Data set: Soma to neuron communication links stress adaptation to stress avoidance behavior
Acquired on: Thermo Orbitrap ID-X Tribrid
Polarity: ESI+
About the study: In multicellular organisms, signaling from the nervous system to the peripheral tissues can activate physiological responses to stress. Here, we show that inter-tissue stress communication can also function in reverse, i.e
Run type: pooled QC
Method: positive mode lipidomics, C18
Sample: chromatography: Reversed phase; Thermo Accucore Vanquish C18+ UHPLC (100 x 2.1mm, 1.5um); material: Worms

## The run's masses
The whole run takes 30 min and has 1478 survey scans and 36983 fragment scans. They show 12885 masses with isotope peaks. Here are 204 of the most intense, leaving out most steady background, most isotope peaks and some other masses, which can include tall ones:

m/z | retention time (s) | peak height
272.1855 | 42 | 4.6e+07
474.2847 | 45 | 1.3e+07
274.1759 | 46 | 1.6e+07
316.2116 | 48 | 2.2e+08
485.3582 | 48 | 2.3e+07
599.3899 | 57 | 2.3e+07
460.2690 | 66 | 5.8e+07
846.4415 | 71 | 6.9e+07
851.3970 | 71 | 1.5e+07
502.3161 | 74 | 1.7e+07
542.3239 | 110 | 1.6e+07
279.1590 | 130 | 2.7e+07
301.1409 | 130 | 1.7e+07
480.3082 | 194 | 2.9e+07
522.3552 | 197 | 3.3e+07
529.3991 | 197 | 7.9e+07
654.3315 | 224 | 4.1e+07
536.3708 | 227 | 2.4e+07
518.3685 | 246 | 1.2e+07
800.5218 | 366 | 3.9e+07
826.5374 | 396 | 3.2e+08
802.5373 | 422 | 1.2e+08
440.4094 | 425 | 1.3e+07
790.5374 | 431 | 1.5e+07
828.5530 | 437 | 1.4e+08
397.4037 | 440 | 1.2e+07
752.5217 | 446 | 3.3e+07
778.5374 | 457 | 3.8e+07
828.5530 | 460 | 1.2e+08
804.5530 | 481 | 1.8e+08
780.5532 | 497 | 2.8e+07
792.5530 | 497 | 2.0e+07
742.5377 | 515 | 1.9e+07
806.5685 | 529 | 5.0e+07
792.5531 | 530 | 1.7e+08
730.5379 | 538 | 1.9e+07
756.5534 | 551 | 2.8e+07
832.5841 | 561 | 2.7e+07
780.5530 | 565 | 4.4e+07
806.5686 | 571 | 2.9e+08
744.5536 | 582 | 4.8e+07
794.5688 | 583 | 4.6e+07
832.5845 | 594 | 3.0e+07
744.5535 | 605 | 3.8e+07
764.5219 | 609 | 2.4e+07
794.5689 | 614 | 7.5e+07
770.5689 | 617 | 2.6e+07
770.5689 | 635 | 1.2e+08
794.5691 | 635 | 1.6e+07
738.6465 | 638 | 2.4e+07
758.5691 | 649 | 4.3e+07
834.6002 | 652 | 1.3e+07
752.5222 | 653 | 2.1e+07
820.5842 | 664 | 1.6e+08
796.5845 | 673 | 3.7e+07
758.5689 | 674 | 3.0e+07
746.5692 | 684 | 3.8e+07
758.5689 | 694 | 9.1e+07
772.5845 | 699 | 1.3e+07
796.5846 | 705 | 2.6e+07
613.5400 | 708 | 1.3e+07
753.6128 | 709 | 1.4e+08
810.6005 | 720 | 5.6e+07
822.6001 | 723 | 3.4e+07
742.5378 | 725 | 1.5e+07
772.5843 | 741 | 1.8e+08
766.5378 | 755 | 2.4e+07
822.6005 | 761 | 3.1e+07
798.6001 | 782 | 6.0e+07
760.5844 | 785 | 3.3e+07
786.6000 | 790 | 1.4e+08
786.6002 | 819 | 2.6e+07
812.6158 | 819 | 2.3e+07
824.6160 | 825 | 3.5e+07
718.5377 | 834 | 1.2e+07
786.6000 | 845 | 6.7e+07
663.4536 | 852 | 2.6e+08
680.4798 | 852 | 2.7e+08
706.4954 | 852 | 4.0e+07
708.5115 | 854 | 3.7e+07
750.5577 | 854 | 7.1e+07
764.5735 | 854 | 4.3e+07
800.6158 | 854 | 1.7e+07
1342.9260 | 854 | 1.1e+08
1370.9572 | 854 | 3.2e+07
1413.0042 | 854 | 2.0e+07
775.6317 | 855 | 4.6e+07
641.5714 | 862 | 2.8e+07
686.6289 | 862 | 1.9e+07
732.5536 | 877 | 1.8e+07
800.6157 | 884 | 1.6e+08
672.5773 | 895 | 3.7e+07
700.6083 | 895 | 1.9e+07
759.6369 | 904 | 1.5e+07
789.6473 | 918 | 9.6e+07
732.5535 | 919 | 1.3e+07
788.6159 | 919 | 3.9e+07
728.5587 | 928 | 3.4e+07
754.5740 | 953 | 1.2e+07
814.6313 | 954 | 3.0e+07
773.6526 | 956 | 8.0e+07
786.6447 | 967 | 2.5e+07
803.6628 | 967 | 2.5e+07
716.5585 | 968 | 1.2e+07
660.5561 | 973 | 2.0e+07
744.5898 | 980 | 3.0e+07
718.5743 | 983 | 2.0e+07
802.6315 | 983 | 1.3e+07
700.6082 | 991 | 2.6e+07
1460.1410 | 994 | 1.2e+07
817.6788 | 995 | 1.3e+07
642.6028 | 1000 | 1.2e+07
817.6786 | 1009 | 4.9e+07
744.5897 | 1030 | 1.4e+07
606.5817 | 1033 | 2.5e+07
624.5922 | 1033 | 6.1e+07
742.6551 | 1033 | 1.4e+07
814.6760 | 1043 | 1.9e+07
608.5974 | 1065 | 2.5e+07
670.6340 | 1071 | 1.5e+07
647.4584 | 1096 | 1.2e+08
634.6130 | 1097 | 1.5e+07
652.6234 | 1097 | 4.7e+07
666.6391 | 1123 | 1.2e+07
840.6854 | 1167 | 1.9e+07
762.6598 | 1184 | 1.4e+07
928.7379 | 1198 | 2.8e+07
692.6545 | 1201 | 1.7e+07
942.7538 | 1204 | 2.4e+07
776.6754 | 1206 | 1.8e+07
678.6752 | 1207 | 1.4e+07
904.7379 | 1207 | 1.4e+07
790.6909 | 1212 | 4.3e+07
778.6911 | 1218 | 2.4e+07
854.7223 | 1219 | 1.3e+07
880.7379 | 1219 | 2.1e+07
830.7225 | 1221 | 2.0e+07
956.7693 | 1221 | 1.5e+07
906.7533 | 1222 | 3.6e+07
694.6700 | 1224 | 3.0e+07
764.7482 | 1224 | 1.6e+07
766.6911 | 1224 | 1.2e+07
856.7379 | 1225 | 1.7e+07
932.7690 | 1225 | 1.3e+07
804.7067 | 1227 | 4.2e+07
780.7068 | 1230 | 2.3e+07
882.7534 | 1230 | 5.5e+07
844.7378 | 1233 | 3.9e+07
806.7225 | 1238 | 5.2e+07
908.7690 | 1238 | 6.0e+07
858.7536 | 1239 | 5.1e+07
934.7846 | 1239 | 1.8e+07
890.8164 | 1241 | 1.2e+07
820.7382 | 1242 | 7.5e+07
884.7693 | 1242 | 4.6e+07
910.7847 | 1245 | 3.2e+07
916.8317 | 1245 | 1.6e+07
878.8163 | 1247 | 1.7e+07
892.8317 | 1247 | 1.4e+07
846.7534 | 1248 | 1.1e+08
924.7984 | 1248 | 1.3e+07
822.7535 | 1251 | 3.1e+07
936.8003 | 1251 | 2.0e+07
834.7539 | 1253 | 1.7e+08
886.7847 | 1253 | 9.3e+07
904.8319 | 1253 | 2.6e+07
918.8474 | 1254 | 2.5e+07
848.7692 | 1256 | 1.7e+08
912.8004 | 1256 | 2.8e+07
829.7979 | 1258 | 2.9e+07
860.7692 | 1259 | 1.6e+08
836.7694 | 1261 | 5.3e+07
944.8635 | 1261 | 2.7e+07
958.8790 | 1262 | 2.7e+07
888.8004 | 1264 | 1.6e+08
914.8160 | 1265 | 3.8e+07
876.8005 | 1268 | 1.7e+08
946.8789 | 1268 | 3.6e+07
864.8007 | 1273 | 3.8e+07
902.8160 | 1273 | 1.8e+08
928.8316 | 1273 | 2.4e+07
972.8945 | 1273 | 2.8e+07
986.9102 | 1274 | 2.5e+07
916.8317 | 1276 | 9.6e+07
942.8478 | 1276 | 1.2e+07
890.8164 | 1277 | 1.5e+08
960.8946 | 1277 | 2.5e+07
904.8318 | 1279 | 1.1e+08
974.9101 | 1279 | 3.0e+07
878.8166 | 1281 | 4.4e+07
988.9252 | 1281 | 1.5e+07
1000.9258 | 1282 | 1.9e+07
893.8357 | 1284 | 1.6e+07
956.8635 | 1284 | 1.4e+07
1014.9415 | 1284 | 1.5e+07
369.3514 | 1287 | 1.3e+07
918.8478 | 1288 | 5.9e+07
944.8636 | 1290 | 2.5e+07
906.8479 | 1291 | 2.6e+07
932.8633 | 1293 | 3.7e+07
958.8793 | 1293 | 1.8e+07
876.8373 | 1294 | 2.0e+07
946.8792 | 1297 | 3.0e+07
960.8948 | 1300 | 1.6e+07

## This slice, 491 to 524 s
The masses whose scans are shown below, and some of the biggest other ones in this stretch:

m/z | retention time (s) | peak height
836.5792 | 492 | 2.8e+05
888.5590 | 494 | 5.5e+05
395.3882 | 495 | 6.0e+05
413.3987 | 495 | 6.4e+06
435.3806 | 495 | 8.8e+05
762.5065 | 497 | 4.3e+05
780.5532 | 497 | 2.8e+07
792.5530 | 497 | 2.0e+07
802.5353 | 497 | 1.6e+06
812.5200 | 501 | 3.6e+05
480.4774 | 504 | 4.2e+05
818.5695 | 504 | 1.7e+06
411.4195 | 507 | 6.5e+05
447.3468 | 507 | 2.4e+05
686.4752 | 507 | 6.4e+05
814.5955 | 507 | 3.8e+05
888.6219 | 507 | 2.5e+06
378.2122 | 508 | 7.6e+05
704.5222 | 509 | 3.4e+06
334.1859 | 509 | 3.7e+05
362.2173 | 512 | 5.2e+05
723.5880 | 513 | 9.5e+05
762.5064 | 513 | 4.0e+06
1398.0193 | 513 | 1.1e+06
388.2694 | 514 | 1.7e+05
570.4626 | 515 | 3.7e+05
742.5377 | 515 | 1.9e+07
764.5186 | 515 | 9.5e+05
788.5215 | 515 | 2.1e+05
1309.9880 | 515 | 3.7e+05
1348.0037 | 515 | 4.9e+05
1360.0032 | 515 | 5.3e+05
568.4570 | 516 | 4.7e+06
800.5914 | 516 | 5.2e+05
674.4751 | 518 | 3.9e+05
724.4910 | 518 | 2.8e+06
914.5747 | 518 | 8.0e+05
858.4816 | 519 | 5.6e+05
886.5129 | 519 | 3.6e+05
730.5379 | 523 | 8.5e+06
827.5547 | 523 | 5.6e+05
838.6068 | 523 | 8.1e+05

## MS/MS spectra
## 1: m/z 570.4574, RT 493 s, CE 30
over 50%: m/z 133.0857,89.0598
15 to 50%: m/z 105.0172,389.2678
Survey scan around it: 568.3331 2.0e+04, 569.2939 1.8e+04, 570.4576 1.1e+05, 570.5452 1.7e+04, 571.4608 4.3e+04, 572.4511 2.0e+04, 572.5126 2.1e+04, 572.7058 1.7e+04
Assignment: Ion C29H64NO9+, likely [M+NH4]+ of C29H60O9; structure open. Class: Organooxygen compounds. This scan alone may not settle the call.
Structure candidates for C29H60O9 [M+NH4]+, most likely first:
  CCCCCCCCCCCCCOCCOCCOCCOCCOCCOCCOCCOCCO: 0.29
  CC(C)CCCCCCCCCCOCCOCCOCCOCCOCCOCCOCCOCCO: 0.04
  CCCCCCCCCCCCOCC(C)OCCOCCOCCOCCOCCOCCOCCO: 0.03
  none of these: 0.64
Fragment ions:
  89.0598 C4H9O2+
  105.0172 C3H5O4+
  133.0857 C6H13O3+

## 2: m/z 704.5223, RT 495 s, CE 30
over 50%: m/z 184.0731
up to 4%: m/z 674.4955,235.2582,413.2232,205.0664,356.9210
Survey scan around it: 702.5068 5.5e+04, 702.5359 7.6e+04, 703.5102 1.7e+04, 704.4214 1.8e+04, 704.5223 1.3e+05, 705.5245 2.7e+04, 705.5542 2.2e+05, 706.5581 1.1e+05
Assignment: [M+H]+ of PC 30:1, C38H74NO8P (rule-based lipid annotation). Sum composition; the individual chains are not resolved.
Fragment ions:
  184.0731 C5H15NO4P+

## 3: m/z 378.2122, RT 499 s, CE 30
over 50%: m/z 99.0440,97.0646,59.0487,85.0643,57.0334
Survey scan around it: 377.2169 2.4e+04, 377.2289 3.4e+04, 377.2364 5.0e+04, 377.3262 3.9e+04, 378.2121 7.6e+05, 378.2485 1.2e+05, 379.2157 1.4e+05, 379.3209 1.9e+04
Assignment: Composition C17H32NO8+; not identified further.
Fragment ions:
  57.0334 C3H5O+
  59.0487 C3H7O+
  85.0643 C5H9O+
  97.0646 C6H9O+
  99.0440 C5H7O2+

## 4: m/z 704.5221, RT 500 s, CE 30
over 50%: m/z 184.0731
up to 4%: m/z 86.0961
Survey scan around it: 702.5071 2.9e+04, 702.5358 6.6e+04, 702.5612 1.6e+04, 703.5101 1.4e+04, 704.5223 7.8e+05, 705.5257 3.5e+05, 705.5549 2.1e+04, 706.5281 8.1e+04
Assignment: Ion C38H75NO8P+, likely [M+H]+ of C38H74NO8P; structure open. Class: Glycerophospholipids.
Fragment ions:
  184.0731 C5H15NO4P+

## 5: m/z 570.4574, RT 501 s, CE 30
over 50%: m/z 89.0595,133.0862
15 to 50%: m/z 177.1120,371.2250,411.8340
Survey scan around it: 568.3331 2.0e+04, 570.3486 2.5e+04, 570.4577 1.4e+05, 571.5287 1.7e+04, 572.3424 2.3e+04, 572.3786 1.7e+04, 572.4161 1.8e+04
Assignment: Ion C29H64NO9+, likely [M+NH4]+ of C29H60O9; structure open. Class: Organooxygen compounds.
Structure candidates for C29H60O9 [M+NH4]+, most likely first:
  CCCCCCCCCCCC(C)OCCOCCOCCOCCOCCOCCOCCOCCO: 0.26
  CCCCCCCCCCCCCOCCOCCOCCOCCOCCOCCOCCOCCO: 0.14
  CCCCCCCCCCC(CC)OCCOCCOCCOCCOCCOCCOCCOCCO (in silico): 0.04
  CCCCCCC(CCCCCC)OCCOCCOCCOCCOCCOCCOCCOCCO (in silico): 0.03
  none of these: 0.53
Fragment ions:
  89.0595 C4H9O2+
  133.0862 C6H13O3+
  177.1120 C8H17O4+

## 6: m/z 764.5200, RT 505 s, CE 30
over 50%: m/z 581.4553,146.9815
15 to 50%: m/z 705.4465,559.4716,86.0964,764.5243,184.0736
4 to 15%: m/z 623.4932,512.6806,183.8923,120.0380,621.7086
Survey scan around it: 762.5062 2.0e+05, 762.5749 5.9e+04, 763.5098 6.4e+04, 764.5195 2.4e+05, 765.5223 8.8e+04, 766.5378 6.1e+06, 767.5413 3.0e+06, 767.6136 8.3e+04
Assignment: Composition C41H76NNaO8P+; not identified further. Class: Glycerophospholipids.
Fragment ions:
  86.0964 C5H12N+
  146.9815 C2H5NaO4P+
  559.4716 C36H63O4+
  581.4553 C38H61O4+
  705.4465 C38H67NaO8P+
  764.5243 precursor

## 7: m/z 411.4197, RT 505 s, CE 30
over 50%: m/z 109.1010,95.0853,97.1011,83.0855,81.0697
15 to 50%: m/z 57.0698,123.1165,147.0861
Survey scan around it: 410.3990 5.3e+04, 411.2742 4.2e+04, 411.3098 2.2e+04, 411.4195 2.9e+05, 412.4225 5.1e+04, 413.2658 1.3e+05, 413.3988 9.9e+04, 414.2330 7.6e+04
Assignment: Ion C27H55O2+, likely [M+H]+ of C27H54O2; structure open.
Fragment ions:
  57.0698 C4H9+
  81.0697 C6H9+
  83.0855 C6H11+
  95.0853 C7H11+
  97.1011 C7H13+
  109.1010 C8H13+
  123.1165 C9H15+

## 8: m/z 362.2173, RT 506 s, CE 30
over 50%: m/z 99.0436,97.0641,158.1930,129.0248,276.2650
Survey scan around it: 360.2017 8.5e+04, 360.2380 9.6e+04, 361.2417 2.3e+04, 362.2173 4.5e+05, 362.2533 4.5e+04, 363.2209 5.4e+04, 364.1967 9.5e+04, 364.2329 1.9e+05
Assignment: Composition C17H32NO7+; not identified further. This scan alone may not settle the call.
Structure candidates for C17H28O7 [M+NH4]+, most likely first:
  [6-oxo-6-(2-prop-2-enoyloxyethoxy)hexyl] 6-hydroxyhexanoate, C=CC(=O)OCCOC(=O)CCCCCOC(=O)CCCCCO: 0.23
  none of these: 0.77
Fragment ions:
  97.0641 C6H9O+
  99.0436 C5H7O2+

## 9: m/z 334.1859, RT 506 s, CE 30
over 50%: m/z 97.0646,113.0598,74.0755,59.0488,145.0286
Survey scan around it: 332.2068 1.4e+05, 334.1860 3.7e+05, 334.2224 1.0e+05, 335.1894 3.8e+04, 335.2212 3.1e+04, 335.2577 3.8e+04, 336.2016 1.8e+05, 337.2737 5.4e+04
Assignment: Best ion formula, uncertain: C15H28NO7+. This scan alone may not settle the call.
Fragment ions:
  59.0488 C3H7O+
  97.0646 C6H9O+
  113.0598 C6H9O2+
  145.0286 C9H5O2+

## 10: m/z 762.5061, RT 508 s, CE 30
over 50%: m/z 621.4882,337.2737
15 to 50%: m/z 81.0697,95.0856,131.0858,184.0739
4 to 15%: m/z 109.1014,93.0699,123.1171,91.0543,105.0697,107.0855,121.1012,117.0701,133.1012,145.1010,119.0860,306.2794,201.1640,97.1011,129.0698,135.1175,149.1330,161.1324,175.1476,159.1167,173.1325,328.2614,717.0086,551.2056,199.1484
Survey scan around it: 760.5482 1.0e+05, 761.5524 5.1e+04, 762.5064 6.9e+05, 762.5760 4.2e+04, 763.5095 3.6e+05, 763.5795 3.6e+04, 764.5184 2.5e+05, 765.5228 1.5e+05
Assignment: Composition C43H73NO8P+; not identified further. Class: Glycerophospholipids.
Fragment ions:
  81.0697 C6H9+
  91.0543 C7H7+
  93.0699 C7H9+
  95.0856 C7H11+
  97.1011 C7H13+
  105.0697 C8H9+
  107.0855 C8H11+
  109.1014 C8H13+
  117.0701 C9H9+
  119.0860 C9H11+
  121.1012 C9H13+
  123.1171 C9H15+
  129.0698 C10H9+
  131.0858 C10H11+
  133.1012 C10H13+
  135.1175 C10H15+
  145.1010 C11H13+
  149.1330 C11H17+
  159.1167 C12H15+
  161.1324 C12H17+
  173.1325 C13H17+
  175.1476 C13H19+
  184.0739 C5H15NO4P+
  199.1484 C15H19+
  201.1640 C15H21+
  306.2794 C20H36NO+
  337.2737 C21H37O3+
  621.4882 C41H65O4+

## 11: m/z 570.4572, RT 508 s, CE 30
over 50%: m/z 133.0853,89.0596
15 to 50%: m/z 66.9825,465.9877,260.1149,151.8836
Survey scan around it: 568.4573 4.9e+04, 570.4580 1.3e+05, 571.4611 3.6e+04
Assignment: Best ion formula, uncertain: C29H64NO9+.
Fragment ions:
  89.0596 C4H9O2+
  133.0853 C6H13O3+

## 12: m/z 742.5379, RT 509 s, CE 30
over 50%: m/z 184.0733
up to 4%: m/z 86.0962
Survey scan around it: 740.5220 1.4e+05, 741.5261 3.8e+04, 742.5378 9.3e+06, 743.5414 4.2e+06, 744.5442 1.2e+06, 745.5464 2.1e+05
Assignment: Ion C41H77NO8P+, likely [M+H]+ of C41H76NO8P; structure open. Class: Glycerophospholipids.
Fragment ions:
  184.0733 C5H15NO4P+

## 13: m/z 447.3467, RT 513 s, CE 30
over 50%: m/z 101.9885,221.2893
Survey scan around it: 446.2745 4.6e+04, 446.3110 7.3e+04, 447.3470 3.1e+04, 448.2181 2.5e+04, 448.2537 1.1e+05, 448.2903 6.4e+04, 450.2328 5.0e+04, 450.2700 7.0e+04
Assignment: Best ion formula, uncertain: C28H47O4+. This scan alone may not settle the call. Some main peaks are unassigned, so the spectrum may be mixed.

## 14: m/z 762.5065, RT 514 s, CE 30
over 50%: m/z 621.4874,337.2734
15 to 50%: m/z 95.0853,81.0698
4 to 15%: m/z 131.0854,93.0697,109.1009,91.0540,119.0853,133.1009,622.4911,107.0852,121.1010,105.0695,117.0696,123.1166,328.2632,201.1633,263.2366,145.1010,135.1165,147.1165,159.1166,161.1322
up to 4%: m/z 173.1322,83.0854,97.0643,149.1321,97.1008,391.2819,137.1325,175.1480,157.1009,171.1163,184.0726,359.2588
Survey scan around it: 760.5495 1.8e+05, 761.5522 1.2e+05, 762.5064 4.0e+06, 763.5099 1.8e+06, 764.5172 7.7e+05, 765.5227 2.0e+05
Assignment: [M+H]+ of PE 38:7, C43H72NO8P (rule-based lipid annotation).
Fragment ions:
  81.0698 C6H9+
  91.0540 C7H7+
  93.0697 C7H9+
  95.0853 C7H11+
  105.0695 C8H9+
  107.0852 C8H11+
  109.1009 C8H13+
  117.0696 C9H9+
  119.0853 C9H11+
  121.1010 C9H13+
  123.1166 C9H15+
  131.0854 C10H11+
  133.1009 C10H13+
  135.1165 C10H15+
  145.1010 C11H13+
  147.1165 C11H15+
  159.1166 C12H15+
  161.1322 C12H17+
  201.1633 C15H21+
  263.2366 C18H31O+
  328.2632 C22H34NO+
  337.2734 C21H37O3+
  621.4874 C41H65O4+

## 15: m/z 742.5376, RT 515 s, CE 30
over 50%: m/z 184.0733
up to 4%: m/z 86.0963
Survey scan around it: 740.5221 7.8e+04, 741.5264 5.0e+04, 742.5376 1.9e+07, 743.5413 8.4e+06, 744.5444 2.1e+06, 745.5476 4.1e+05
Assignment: Ion C41H77NO8P+, likely [M+H]+ of C41H76NO8P; structure open. Class: Glycerophospholipids.
Fragment ions:
  184.0733 C5H15NO4P+

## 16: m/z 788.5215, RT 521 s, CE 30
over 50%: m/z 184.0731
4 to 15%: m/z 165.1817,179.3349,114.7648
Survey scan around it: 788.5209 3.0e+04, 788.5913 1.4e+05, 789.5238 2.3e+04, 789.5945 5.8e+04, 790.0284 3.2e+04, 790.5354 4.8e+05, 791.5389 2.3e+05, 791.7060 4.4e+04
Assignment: Ion C45H75NO8P+, likely [M+H]+ of C45H74NO8P; structure open. Class: Glycerophospholipids. This scan alone may not settle the call. The spectrum may be mixed.
Fragment ions:
  184.0731 C5H15NO4P+

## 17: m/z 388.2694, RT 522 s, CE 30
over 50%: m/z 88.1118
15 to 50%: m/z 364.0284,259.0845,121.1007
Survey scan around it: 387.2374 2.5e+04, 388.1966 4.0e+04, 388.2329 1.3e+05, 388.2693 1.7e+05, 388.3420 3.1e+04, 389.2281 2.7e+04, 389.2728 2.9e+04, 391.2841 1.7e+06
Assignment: Best ion formula, uncertain: C20H38NO6+. This scan alone may not settle the call. The spectrum may be mixed.
Fragment ions:
  88.1118 C5H14N+
  121.1007 C9H13+

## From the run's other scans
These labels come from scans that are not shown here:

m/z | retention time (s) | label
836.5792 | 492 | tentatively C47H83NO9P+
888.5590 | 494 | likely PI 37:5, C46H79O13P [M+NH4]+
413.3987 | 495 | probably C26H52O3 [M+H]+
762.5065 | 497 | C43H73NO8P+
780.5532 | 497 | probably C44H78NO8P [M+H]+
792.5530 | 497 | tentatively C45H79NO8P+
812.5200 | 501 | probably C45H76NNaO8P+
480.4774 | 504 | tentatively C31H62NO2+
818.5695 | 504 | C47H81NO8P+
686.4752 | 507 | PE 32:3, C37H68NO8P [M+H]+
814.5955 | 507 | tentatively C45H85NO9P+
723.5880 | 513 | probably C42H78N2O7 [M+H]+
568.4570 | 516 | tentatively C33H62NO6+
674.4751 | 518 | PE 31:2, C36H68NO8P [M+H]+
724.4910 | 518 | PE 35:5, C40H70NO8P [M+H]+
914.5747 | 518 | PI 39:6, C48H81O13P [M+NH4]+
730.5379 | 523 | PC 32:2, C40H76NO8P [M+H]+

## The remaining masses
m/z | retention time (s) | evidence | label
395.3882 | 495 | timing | probably [M+H-H2O]+ of the molecule that gives 413.3987 (C26H52O3)
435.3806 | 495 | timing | probably [M+Na]+ of the molecule that gives 413.3987 (C26H52O3)
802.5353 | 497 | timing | probably [M+Na]+ of the molecule that gives 780.5532 (C44H78NO8P)
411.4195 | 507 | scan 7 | probably C27H54O2 [M+H]+
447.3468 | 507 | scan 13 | tentatively C28H47O4+ (the spectrum may be mixed)
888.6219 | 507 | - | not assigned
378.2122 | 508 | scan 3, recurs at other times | C17H32NO8+ (perhaps background, or a peak's tail)
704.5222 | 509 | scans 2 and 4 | PC 30:1, C38H74NO8P [M+H]+
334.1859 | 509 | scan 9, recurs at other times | tentatively C15H28NO7+ (perhaps background, or a peak's tail)
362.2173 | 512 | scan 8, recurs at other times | probably C17H32NO7+ (perhaps background, or a peak's tail)
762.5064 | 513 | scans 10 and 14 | PE 38:7, C43H72NO8P [M+H]+
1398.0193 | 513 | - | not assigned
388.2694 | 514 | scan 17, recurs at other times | tentatively C20H38NO6+ (the spectrum may be mixed) (perhaps background, or a peak's tail)
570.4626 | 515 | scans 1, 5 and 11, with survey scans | probably an isotope peak of 568.4570, and not the ion that its scan alone suggests
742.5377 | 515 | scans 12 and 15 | probably C41H76NO8P [M+H]+
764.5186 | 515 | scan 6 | C41H76NNaO8P+
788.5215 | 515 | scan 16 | probably C45H74NO8P [M+H]+ (the spectrum may be mixed)
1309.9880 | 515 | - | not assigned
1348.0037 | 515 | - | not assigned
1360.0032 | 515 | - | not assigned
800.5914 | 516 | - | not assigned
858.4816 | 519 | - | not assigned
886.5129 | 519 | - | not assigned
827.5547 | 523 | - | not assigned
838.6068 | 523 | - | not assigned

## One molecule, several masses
- At 495 s, 3 masses probably come from one molecule, C26H52O3: 413.3987 [M+H]+, 435.3806 [M+Na]+ and 395.3882 [M+H-H2O]+.
- At 497 s, 2 masses probably come from one molecule, C44H78NO8P: 780.5532 [M+H]+ and 802.5353 [M+Na]+.